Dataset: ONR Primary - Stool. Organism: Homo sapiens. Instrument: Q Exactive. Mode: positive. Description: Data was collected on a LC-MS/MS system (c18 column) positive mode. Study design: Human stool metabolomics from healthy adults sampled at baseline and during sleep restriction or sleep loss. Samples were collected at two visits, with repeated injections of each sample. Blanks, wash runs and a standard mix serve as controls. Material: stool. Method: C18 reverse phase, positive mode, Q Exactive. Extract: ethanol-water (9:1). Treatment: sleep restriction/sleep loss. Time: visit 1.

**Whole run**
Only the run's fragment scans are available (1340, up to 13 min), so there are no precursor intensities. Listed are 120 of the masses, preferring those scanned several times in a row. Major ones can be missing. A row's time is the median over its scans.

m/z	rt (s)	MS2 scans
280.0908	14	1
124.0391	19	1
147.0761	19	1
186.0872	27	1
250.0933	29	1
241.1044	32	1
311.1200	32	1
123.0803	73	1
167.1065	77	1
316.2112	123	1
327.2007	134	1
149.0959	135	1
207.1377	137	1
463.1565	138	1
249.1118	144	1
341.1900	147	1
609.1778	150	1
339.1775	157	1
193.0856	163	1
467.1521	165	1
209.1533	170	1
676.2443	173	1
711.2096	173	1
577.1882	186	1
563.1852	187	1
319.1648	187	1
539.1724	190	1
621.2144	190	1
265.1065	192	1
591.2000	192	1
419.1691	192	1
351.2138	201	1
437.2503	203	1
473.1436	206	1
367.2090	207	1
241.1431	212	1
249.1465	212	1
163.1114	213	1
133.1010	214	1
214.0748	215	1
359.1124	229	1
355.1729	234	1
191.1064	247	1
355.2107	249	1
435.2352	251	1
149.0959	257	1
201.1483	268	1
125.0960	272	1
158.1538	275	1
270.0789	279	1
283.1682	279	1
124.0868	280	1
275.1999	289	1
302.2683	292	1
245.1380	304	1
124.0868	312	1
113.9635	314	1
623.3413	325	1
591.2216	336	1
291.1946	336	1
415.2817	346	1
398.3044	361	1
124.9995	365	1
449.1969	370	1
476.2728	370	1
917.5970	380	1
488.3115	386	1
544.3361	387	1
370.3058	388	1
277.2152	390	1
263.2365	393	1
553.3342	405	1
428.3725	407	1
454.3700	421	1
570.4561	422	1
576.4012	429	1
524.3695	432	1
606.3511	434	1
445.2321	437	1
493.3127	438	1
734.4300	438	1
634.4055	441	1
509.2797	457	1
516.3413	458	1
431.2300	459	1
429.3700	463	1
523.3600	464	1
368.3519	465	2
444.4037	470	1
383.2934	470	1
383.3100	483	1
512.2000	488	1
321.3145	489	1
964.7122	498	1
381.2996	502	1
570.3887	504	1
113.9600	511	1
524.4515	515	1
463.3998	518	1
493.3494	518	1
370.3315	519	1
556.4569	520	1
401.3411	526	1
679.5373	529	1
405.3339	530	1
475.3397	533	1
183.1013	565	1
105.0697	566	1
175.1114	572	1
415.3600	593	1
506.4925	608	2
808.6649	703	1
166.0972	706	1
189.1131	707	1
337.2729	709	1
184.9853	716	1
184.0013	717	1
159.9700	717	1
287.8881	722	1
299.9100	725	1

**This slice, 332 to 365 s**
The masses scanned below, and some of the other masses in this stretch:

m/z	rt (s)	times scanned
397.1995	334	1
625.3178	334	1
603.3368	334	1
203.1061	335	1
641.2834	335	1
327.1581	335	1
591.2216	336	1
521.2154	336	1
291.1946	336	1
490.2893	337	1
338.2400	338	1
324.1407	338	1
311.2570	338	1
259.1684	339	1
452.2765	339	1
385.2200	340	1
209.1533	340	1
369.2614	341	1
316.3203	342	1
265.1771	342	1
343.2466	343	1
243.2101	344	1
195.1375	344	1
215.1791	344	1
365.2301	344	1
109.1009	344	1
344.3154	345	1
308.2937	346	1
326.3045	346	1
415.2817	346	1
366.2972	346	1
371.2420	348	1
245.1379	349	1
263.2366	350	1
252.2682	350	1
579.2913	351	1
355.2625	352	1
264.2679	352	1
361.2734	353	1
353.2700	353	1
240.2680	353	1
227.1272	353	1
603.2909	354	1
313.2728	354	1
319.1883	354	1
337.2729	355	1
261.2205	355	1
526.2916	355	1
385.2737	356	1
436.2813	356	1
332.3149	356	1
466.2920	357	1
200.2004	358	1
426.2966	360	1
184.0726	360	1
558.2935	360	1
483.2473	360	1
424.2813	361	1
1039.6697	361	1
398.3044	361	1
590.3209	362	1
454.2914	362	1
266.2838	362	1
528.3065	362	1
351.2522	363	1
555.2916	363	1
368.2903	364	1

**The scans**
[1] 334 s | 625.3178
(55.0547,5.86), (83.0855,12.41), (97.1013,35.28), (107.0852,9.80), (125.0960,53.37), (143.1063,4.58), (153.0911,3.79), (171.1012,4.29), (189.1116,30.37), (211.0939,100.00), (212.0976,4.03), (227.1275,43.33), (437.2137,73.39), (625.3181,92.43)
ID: Ion formula probably C30H50NaO12+.
Peak assignments:
- 625.3181 = C30H50NaO12+ (precursor)
- 437.2137 = C21H34NaO8+
- 227.1275 = C12H19O4+
- 211.0939 = C9H16NaO4+
- 189.1116 = C9H17O4+
- 171.1012 = C9H15O3+
- 143.1063 = C8H15O2+
- 125.0960 = C8H13O+
- 107.0852 = C8H11+
- 97.1013 = C7H13+
- 83.0855 = C6H11+
- 55.0547 = C4H7+

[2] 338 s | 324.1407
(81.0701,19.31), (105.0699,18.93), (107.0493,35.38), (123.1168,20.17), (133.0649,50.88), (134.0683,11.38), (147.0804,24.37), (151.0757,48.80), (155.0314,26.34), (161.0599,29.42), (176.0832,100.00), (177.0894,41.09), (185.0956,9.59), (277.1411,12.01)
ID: Low-mass fragments fit 151.0757 C9H11O2+, 123.1168 C9H15+, 107.0493 C7H7O+, 105.0699 C8H9+, 81.0701 C6H9+.

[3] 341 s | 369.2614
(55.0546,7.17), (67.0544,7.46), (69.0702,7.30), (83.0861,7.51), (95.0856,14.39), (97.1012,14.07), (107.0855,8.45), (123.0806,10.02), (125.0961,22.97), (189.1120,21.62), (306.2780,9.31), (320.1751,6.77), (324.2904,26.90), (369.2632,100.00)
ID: Low-mass fragments fit 125.0961 C8H13O+, 123.0806 C8H11O+, 107.0855 C8H11+, 97.1012 C7H13+, 95.0856 C7H11+, 83.0861 C6H11+, 69.0702 C5H9+, 67.0544 C5H7+, 55.0546 C4H7+.

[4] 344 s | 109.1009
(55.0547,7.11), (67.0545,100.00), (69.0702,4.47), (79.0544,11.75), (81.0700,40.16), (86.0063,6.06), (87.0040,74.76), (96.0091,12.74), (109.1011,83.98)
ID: Ion formula C8H13+; adduct and structure open. (p = 1.00).
Peak assignments:
- 109.1011 = C8H13+ (precursor)
- 81.0700 = C6H9+ (C2H4 lost)
- 79.0544 = C6H7+ (C2H6 lost)
- 69.0702 = C5H9+ (C3H4 lost)
- 67.0545 = C5H7+ (C3H6 lost)
- 55.0547 = C4H7+ (C4H6 lost)

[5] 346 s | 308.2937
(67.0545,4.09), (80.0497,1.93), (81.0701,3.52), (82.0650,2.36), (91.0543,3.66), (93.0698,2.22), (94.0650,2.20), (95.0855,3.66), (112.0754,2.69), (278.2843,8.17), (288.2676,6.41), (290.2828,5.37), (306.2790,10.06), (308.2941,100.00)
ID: Ion formula C20H38NO+; adduct and structure open. (p = 0.99).
Peak assignments:
- 308.2941 = C20H38NO+ (precursor)
- 290.2828 = C20H36N+ (H2O lost)
- 278.2843 = C19H36N+ (CH2O lost)
- 112.0754 = C6H10NO+
- 95.0855 = C7H11+
- 94.0650 = C6H8N+
- 93.0698 = C7H9+
- 91.0543 = C7H7+
- 82.0650 = C5H8N+
- 81.0701 = C6H9+
- 80.0497 = C5H6N+
- 67.0545 = C5H7+

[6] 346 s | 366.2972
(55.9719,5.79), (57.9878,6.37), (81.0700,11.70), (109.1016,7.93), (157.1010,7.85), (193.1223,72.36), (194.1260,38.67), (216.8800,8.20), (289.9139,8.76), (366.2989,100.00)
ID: Ion formula C20H41NNaO3+; adduct and structure open. Another ion of the same compound would help confirm this.

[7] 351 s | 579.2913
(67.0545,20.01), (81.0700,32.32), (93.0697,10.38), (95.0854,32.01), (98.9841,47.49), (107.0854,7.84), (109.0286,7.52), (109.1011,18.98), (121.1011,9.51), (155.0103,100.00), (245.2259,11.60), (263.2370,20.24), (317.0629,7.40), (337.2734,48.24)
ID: Ion formula probably C27H48O11P+. (p = 0.81).
Peak assignments:
- 337.2734 = C21H37O3+
- 317.0629 = C9H18O10P+
- 263.2370 = C18H31O+
- 245.2259 = C18H29+
- 155.0103 = C3H8O5P+
- 121.1011 = C9H13+
- 109.1011 = C8H13+
- 109.0286 = C6H5O2+
- 107.0854 = C8H11+
- 98.9841 = H4O4P+
- 95.0854 = C7H11+
- 93.0697 = C7H9+
- 81.0700 = C6H9+
- 67.0545 = C5H7+

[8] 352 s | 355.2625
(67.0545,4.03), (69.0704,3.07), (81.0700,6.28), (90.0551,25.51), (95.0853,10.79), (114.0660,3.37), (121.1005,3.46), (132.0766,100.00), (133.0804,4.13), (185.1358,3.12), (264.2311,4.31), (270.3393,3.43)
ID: Ion formula probably C24H35O2+. The call may need more than this one scan. Some main peaks are unassigned, so the spectrum may be mixed.

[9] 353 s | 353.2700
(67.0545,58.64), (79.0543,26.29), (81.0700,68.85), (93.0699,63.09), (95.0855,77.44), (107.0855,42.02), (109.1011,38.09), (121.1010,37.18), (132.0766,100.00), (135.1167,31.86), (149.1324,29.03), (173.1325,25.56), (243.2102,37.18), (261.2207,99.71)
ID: Ion C21H37O4+, likely [M+H]+ of C21H36O4; structure open. (p = 0.90).
Peak assignments:
- 261.2207 = C18H29O+ (C3H8O3 lost)
- 243.2102 = C18H27+
- 173.1325 = C13H17+
- 149.1324 = C11H17+
- 135.1167 = C10H15+
- 121.1010 = C9H13+
- 109.1011 = C8H13+
- 107.0855 = C8H11+
- 95.0855 = C7H11+
- 93.0699 = C7H9+
- 81.0700 = C6H9+
- 79.0543 = C6H7+
- 67.0545 = C5H7+

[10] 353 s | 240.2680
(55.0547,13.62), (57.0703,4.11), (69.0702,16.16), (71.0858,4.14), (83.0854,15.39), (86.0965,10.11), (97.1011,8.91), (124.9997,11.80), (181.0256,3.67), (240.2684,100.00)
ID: Ion C16H34N+, likely [M+H]+ of C16H33N; structure open. (p = 0.88).
Peak assignments:
- 240.2684 = C16H34N+ (precursor)
- 97.1011 = C7H13+
- 86.0965 = C5H12N+
- 83.0854 = C6H11+
- 71.0858 = C5H11+
- 69.0702 = C5H9+
- 57.0703 = C4H9+
- 55.0547 = C4H7+
Candidates for C16H33N [M+H]+, with the chance of each:
- 0.36 2-decyl-6-methylpiperidine, CCCCCCCCCCC1CCCC(C)N1
- 0.09 hexadec-7-en-1-amine, CCCCCCCCC=CCCCCCCN
- 0.55 other

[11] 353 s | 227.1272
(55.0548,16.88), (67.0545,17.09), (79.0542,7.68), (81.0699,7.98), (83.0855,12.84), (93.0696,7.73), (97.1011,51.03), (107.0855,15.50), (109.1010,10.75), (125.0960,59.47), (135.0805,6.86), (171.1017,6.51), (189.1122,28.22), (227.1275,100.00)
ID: Ion formula C12H19O4+; adduct and structure open. (p = 0.99).
Peak assignments:
- 227.1275 = C12H19O4+ (precursor)
- 189.1122 = C9H17O4+ (C3H2 lost)
- 171.1017 = C9H15O3+ (C3H4O lost)
- 135.0805 = C9H11O+ (C3H8O3 lost)
- 125.0960 = C8H13O+
- 109.1010 = C8H13+
- 107.0855 = C8H11+
- 97.1011 = C7H13+
- 93.0696 = C7H9+
- 83.0855 = C6H11+
- 81.0699 = C6H9+
- 79.0542 = C6H7+
- 67.0545 = C5H7+
- 55.0548 = C4H7+

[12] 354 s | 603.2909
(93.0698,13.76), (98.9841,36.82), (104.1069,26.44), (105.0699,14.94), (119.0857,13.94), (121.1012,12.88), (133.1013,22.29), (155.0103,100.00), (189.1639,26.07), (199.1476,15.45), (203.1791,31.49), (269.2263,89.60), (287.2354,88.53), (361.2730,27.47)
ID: Ion formula probably C29H48O11P+. (p = 0.69).
Peak assignments:
- 361.2730 = C23H37O3+
- 269.2263 = C20H29+
- 203.1791 = C15H23+
- 199.1476 = C15H19+
- 189.1639 = C14H21+
- 155.0103 = C3H8O5P+
- 133.1013 = C10H13+
- 121.1012 = C9H13+
- 119.0857 = C9H11+
- 105.0699 = C8H9+
- 98.9841 = H4O4P+
- 93.0698 = C7H9+

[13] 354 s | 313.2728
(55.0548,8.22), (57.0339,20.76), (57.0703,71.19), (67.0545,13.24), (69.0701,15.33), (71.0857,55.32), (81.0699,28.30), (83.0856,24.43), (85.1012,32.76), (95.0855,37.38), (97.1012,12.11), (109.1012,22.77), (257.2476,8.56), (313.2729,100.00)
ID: Ion formula C19H37O3+; adduct and structure open. (p = 1.00). Class: Glycerolipids.
Peak assignments:
- 313.2729 = C19H37O3+ (precursor)
- 257.2476 = C16H33O2+ (C3H4O lost)
- 109.1012 = C8H13+
- 97.1012 = C7H13+
- 95.0855 = C7H11+
- 85.1012 = C6H13+
- 83.0856 = C6H11+
- 81.0699 = C6H9+
- 71.0857 = C5H11+
- 69.0701 = C5H9+
- 67.0545 = C5H7+
- 57.0703 = C4H9+
- 57.0339 = C3H5O+
- 55.0548 = C4H7+

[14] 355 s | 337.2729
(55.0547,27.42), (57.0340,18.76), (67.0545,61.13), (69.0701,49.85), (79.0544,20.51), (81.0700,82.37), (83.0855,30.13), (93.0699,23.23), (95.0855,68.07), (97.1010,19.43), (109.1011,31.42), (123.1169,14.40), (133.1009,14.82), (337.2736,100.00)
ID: Ion formula C21H37O3+; adduct and structure open. (p = 1.00).
Peak assignments:
- 337.2736 = C21H37O3+ (precursor)
- 133.1009 = C10H13+
- 123.1169 = C9H15+
- 109.1011 = C8H13+
- 97.1010 = C7H13+
- 95.0855 = C7H11+
- 93.0699 = C7H9+
- 83.0855 = C6H11+
- 81.0700 = C6H9+
- 79.0544 = C6H7+
- 69.0701 = C5H9+
- 67.0545 = C5H7+
- 57.0340 = C3H5O+
- 55.0547 = C4H7+

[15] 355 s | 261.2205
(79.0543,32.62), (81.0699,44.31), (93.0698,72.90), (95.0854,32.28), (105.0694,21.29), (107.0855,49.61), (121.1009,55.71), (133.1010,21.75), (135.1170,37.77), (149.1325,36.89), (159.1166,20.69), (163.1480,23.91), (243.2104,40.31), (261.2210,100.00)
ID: Ion formula C18H29O+; adduct and structure open. (p = 1.00).
Peak assignments:
- 261.2210 = C18H29O+ (precursor)
- 243.2104 = C18H27+ (H2O lost)
- 163.1480 = C12H19+ (C6H10O lost)
- 159.1166 = C12H15+
- 149.1325 = C11H17+
- 135.1170 = C10H15+
- 133.1010 = C10H13+
- 121.1009 = C9H13+
- 107.0855 = C8H11+
- 105.0694 = C8H9+
- 95.0854 = C7H11+
- 93.0698 = C7H9+
- 81.0699 = C6H9+
- 79.0543 = C6H7+

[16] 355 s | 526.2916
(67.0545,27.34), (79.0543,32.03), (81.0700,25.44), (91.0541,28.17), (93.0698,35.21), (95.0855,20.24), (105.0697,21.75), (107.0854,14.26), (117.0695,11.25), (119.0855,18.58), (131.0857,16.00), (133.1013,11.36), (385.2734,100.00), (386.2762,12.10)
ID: lysophosphatidylethanolamine; LPE 22:6; C27H44NO7P; [M+H]+.
Peak assignments:
- 385.2734 = C25H37O3+
- 133.1013 = C10H13+
- 131.0857 = C10H11+
- 119.0855 = C9H11+
- 117.0695 = C9H9+
- 107.0854 = C8H11+
- 105.0697 = C8H9+
- 95.0855 = C7H11+
- 93.0698 = C7H9+
- 91.0541 = C7H7+
- 81.0700 = C6H9+
- 79.0543 = C6H7+
- 67.0545 = C5H7+

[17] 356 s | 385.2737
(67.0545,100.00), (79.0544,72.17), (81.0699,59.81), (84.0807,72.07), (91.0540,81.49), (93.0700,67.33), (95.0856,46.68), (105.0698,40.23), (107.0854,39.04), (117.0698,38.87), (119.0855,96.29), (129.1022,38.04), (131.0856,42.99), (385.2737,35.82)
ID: Low-mass fragments fit 131.0856 C10H11+, 129.1022 C6H13N2O+, 119.0855 C9H11+, 117.0698 C9H9+, 107.0854 C8H11+, 105.0698 C8H9+, 95.0856 C7H11+, 93.0700 C7H9+, 91.0540 C7H7+, 84.0807 C5H10N+, 81.0699 C6H9+, 79.0544 C6H7+, 67.0545 C5H7+. Often a marker: 91.0540 (benzyl or tropylium), 84.0807 (lysine or pipecolate immonium); isomers are possible.

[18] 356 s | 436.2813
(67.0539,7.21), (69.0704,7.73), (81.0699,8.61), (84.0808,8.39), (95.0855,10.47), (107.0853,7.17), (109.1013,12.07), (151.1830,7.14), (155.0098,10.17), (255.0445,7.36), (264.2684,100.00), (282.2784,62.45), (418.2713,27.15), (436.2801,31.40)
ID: A weak lead: LPE O-16:2, C21H42NO6P, [M+H]+. (p = 0.68).
Peak assignments:
- 436.2801 = C21H43NO6P+ (precursor)
- 418.2713 = C21H41NO5P+ (H2O lost)
- 282.2784 = C18H36NO+
- 264.2684 = C18H34N+
- 155.0098 = C3H8O5P+
- 109.1013 = C8H13+
- 107.0853 = C8H11+
- 95.0855 = C7H11+
- 84.0808 = C5H10N+
- 81.0699 = C6H9+
- 69.0704 = C5H9+
- 67.0539 = C5H7+

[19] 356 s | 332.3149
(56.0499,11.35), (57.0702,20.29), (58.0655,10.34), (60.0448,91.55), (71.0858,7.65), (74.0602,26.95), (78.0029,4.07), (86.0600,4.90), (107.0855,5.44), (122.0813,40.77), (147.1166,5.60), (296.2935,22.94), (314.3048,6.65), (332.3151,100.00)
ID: Ion formula C19H42NO3+; adduct and structure open. (p = 1.00).
Peak assignments:
- 332.3151 = C19H42NO3+ (precursor)
- 314.3048 = C19H40NO2+ (H2O lost)
- 296.2935 = C19H38NO+ (2 H2O lost)
- 147.1166 = C11H15+
- 122.0813 = C4H12NO3+
- 107.0855 = C8H11+
- 86.0600 = C4H8NO+
- 74.0602 = C3H8NO+
- 71.0858 = C5H11+
- 60.0448 = C2H6NO+
- 58.0655 = C3H8N+
- 57.0702 = C4H9+
- 56.0499 = C3H6N+

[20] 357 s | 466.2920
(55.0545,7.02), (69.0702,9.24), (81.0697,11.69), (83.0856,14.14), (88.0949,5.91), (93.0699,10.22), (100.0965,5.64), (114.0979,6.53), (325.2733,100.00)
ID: [M+H]+ of LPE 17:1, C22H44NO7P (rule-based lipid annotation).
Peak assignments:
- 325.2733 = C20H37O3+
- 93.0699 = C7H9+
- 83.0856 = C6H11+
- 81.0697 = C6H9+
- 69.0702 = C5H9+
- 55.0545 = C4H7+

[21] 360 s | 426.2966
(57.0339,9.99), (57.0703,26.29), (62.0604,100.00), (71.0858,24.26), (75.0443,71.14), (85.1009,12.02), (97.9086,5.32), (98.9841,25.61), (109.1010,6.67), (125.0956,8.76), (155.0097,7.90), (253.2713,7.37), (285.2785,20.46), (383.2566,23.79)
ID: Likely the lipid LPE O-15:0 (C20H44NO6P, [M+H]+). (p = 0.73).
Peak assignments:
- 383.2566 = C18H40O6P+ (C2H5N lost)
- 285.2785 = C18H37O2+
- 155.0097 = C3H8O5P+
- 125.0956 = C8H13O+
- 109.1010 = C8H13+
- 98.9841 = H4O4P+
- 85.1009 = C6H13+
- 75.0443 = C3H7O2+
- 71.0858 = C5H11+
- 62.0604 = C2H8NO+
- 57.0703 = C4H9+
- 57.0339 = C3H5O+

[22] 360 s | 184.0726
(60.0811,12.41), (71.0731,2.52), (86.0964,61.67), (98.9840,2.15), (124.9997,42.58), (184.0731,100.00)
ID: Ion formula C5H15NO4P+; adduct and structure open. (p = 1.00).
Peak assignments:
- 184.0731 = C5H15NO4P+ (precursor)
- 124.9997 = C2H6O4P+ (C3H9N lost)
- 86.0964 = C5H12N+ (H3PO4 lost)
- 60.0811 = C3H10N+

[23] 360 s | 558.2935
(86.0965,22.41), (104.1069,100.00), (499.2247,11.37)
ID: A weak lead: LPC 18:2, C26H50NO7P, [M+K]+. (p = 0.58).
Peak assignments:
- 104.1069 = C5H14NO+
- 86.0965 = C5H12N+

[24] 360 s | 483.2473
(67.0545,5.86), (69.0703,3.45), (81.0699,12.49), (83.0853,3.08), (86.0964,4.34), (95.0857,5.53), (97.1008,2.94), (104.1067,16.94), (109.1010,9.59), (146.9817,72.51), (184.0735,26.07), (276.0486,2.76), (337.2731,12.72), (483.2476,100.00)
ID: Low-mass fragments fit 109.1010 C8H13+, 104.1067 C5H14NO+, 95.0857 C7H11+, 86.0964 C5H12N+, 81.0699 C6H9+, 67.0545 C5H7+. Often a marker: 104.1067 (choline); isomers are possible.

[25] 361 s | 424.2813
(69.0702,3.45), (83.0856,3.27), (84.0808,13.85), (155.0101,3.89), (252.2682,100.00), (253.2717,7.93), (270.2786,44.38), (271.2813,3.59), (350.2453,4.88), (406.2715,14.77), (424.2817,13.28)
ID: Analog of LPE O-16:1; mass difference -14.0157, -CH2. (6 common, 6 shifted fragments) So [M+H]+ of C20H42NO6P. Suggests one CH2 fewer (demethylated form or lower homolog).
Peak assignments:
- 424.2817 = C20H43NO6P+ (precursor)
- 406.2715 = C20H41NO5P+ (H2O lost)
- 350.2453 = C17H37NO4P+ (C3H6O2 lost)
- 270.2786 = C17H36NO+
- 252.2682 = C17H34N+
- 155.0101 = C3H8O5P+
- 84.0808 = C5H10N+
- 83.0856 = C6H11+
- 69.0702 = C5H9+

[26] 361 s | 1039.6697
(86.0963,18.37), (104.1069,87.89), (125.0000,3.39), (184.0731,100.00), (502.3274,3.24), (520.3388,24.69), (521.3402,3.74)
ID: Comes out with scan 23, and together they fit one molecule, C26H50NO7P, as [M+K]+ there and [2M+H]+ here. That would make the ion C52H101N2O14P2+.
Peak assignments:
- 184.0731 = C5H15NO4P+
- 104.1069 = C5H14NO+
- 86.0963 = C5H12N+

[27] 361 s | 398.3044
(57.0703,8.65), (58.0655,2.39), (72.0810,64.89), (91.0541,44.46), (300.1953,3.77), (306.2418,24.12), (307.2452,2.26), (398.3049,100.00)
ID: Ion formula C26H40NO2+; adduct and structure open. (p = 1.00).
Peak assignments:
- 398.3049 = C26H40NO2+ (precursor)
- 306.2418 = C19H32NO2+ (C7H8 lost)
- 300.1953 = C19H26NO2+ (C7H14 lost)
- 91.0541 = C7H7+
- 72.0810 = C4H10N+
- 57.0703 = C4H9+

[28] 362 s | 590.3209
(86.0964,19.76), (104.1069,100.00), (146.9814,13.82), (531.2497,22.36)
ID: A weak lead: LPC 22:6, C30H50NO7P, [M+Na]+. (p = 0.68).
Peak assignments:
- 531.2497 = C27H41NaO7P+ (C3H9N lost)
- 146.9814 = C2H5NaO4P+
- 104.1069 = C5H14NO+
- 86.0964 = C5H12N+

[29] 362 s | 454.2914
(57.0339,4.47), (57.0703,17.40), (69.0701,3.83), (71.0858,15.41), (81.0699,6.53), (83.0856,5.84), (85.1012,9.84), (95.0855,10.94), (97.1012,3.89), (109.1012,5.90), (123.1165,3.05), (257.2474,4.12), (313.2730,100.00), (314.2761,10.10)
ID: Level 3: LPE 16:0 | C21H44NO7P | [M+H]+.
Peak assignments:
- 313.2730 = C19H37O3+
- 257.2474 = C16H33O2+
- 109.1012 = C8H13+
- 95.0855 = C7H11+
- 85.1012 = C6H13+
- 83.0856 = C6H11+
- 81.0699 = C6H9+
- 71.0858 = C5H11+
- 57.0703 = C4H9+
- 57.0339 = C3H5O+

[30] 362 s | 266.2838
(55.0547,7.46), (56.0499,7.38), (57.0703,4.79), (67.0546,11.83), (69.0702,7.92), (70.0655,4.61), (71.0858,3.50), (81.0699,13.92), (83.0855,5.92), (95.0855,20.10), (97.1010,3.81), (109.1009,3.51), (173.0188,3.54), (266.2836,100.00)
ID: Ion formula C18H36N+; adduct and structure open. (p = 1.00).
Peak assignments:
- 266.2836 = C18H36N+ (precursor)
- 109.1009 = C8H13+
- 97.1010 = C7H13+
- 95.0855 = C7H11+
- 83.0855 = C6H11+
- 81.0699 = C6H9+
- 71.0858 = C5H11+
- 70.0655 = C4H8N+
- 69.0702 = C5H9+
- 67.0546 = C5H7+
- 57.0703 = C4H9+
- 56.0499 = C3H6N+
- 55.0547 = C4H7+

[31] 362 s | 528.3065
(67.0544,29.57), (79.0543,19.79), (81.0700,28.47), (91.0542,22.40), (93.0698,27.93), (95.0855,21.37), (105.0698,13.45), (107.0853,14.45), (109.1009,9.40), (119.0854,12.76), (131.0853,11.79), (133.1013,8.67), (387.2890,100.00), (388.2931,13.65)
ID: LPE 22:5, C27H46NO7P, [M+H]+; lysophosphatidylethanolamine by its class-specific fragments.
Peak assignments:
- 387.2890 = C25H39O3+
- 133.1013 = C10H13+
- 131.0853 = C10H11+
- 119.0854 = C9H11+
- 109.1009 = C8H13+
- 107.0853 = C8H11+
- 105.0698 = C8H9+
- 95.0855 = C7H11+
- 93.0698 = C7H9+
- 91.0542 = C7H7+
- 81.0700 = C6H9+
- 79.0543 = C6H7+
- 67.0544 = C5H7+

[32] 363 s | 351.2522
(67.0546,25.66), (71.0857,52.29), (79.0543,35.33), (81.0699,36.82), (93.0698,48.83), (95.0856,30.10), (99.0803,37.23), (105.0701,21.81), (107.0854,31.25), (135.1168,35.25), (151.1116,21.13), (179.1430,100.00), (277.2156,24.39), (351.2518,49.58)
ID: Ion formula C21H35O4+; adduct and structure open. (p = 1.00).
Peak assignments:
- 351.2518 = C21H35O4+ (precursor)
- 277.2156 = C18H29O2+ (C3H6O2 lost)
- 179.1430 = C12H19O+
- 151.1116 = C10H15O+
- 135.1168 = C10H15+
- 107.0854 = C8H11+
- 105.0701 = C8H9+
- 99.0803 = C6H11O+
- 95.0856 = C7H11+
- 93.0698 = C7H9+
- 81.0699 = C6H9+
- 79.0543 = C6H7+
- 71.0857 = C5H11+
- 67.0546 = C5H7+

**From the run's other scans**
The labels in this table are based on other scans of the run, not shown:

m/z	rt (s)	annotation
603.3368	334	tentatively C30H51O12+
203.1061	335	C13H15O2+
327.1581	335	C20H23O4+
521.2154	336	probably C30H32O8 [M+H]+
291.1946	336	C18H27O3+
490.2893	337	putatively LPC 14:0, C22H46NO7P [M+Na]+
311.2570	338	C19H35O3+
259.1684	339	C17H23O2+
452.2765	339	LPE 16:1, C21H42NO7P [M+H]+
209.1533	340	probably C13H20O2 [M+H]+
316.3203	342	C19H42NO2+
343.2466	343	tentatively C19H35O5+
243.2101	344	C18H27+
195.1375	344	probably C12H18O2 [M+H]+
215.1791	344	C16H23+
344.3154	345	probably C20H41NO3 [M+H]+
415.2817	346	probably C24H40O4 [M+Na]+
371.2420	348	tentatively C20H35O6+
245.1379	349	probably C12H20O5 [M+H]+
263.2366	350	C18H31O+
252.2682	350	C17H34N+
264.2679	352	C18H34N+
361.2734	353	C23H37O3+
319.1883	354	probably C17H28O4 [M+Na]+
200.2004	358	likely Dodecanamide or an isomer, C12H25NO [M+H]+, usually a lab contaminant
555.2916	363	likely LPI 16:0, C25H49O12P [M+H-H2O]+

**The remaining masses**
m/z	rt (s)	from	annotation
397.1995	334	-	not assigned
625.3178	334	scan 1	tentatively C30H50NaO12+
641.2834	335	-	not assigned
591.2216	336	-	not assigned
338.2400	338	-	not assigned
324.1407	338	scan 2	not assigned
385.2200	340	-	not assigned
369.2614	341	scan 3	not assigned
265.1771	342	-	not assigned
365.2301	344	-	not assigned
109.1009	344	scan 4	C8H13+
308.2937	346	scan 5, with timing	probably [M+H-2H2O]+ of the molecule that gives 344.3154 (C20H41NO3)
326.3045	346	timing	probably [M+H-H2O]+ of the molecule that gives 344.3154 (C20H41NO3)
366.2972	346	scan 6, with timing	probably [M+Na]+ of the molecule that gives 344.3154 (C20H41NO3)
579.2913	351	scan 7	tentatively C27H48O11P+
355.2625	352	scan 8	tentatively C24H35O2+ (the spectrum may be mixed)
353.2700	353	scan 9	probably C21H36O4 [M+H]+
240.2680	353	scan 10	probably C16H33N [M+H]+
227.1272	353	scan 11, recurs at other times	C12H19O4+ (perhaps background, or a peak's tail)
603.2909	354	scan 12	tentatively C29H48O11P+
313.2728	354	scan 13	C19H37O3+
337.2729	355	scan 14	C21H37O3+
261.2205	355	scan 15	C18H29O+
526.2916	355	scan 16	LPE 22:6, C27H44NO7P [M+H]+
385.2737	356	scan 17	not assigned
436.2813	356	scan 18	tentatively LPE O-16:2, C21H42NO6P [M+H]+
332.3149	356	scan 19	C19H42NO3+
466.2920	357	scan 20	LPE 17:1, C22H44NO7P [M+H]+
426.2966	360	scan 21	likely LPE O-15:0, C20H44NO6P [M+H]+
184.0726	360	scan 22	C5H15NO4P+
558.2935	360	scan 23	tentatively LPC 18:2, C26H50NO7P [M+K]+
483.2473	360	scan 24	not assigned
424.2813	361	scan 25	probably C20H42NO6P [M+H]+
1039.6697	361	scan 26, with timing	probably [2M+H]+ of the molecule that gives 558.2935 (tentatively LPC 18:2)
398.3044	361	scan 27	C26H40NO2+
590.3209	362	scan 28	tentatively LPC 22:6, C30H50NO7P [M+Na]+
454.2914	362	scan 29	LPE 16:0, C21H44NO7P [M+H]+
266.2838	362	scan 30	C18H36N+
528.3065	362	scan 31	LPE 22:5, C27H46NO7P [M+H]+
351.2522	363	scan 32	C21H35O4+
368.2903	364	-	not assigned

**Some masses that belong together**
- At 345 s, 4 masses probably come from one molecule, C20H41NO3: 344.3154 [M+H]+, 366.2972 [M+Na]+, 326.3045 [M+H-H2O]+ and 308.2937 [M+H-2H2O]+.
- At 360 s, 2 masses probably come from one molecule, tentatively LPC 18:2 (C26H50NO7P): 558.2935 [M+K]+ and 1039.6697 [2M+H]+.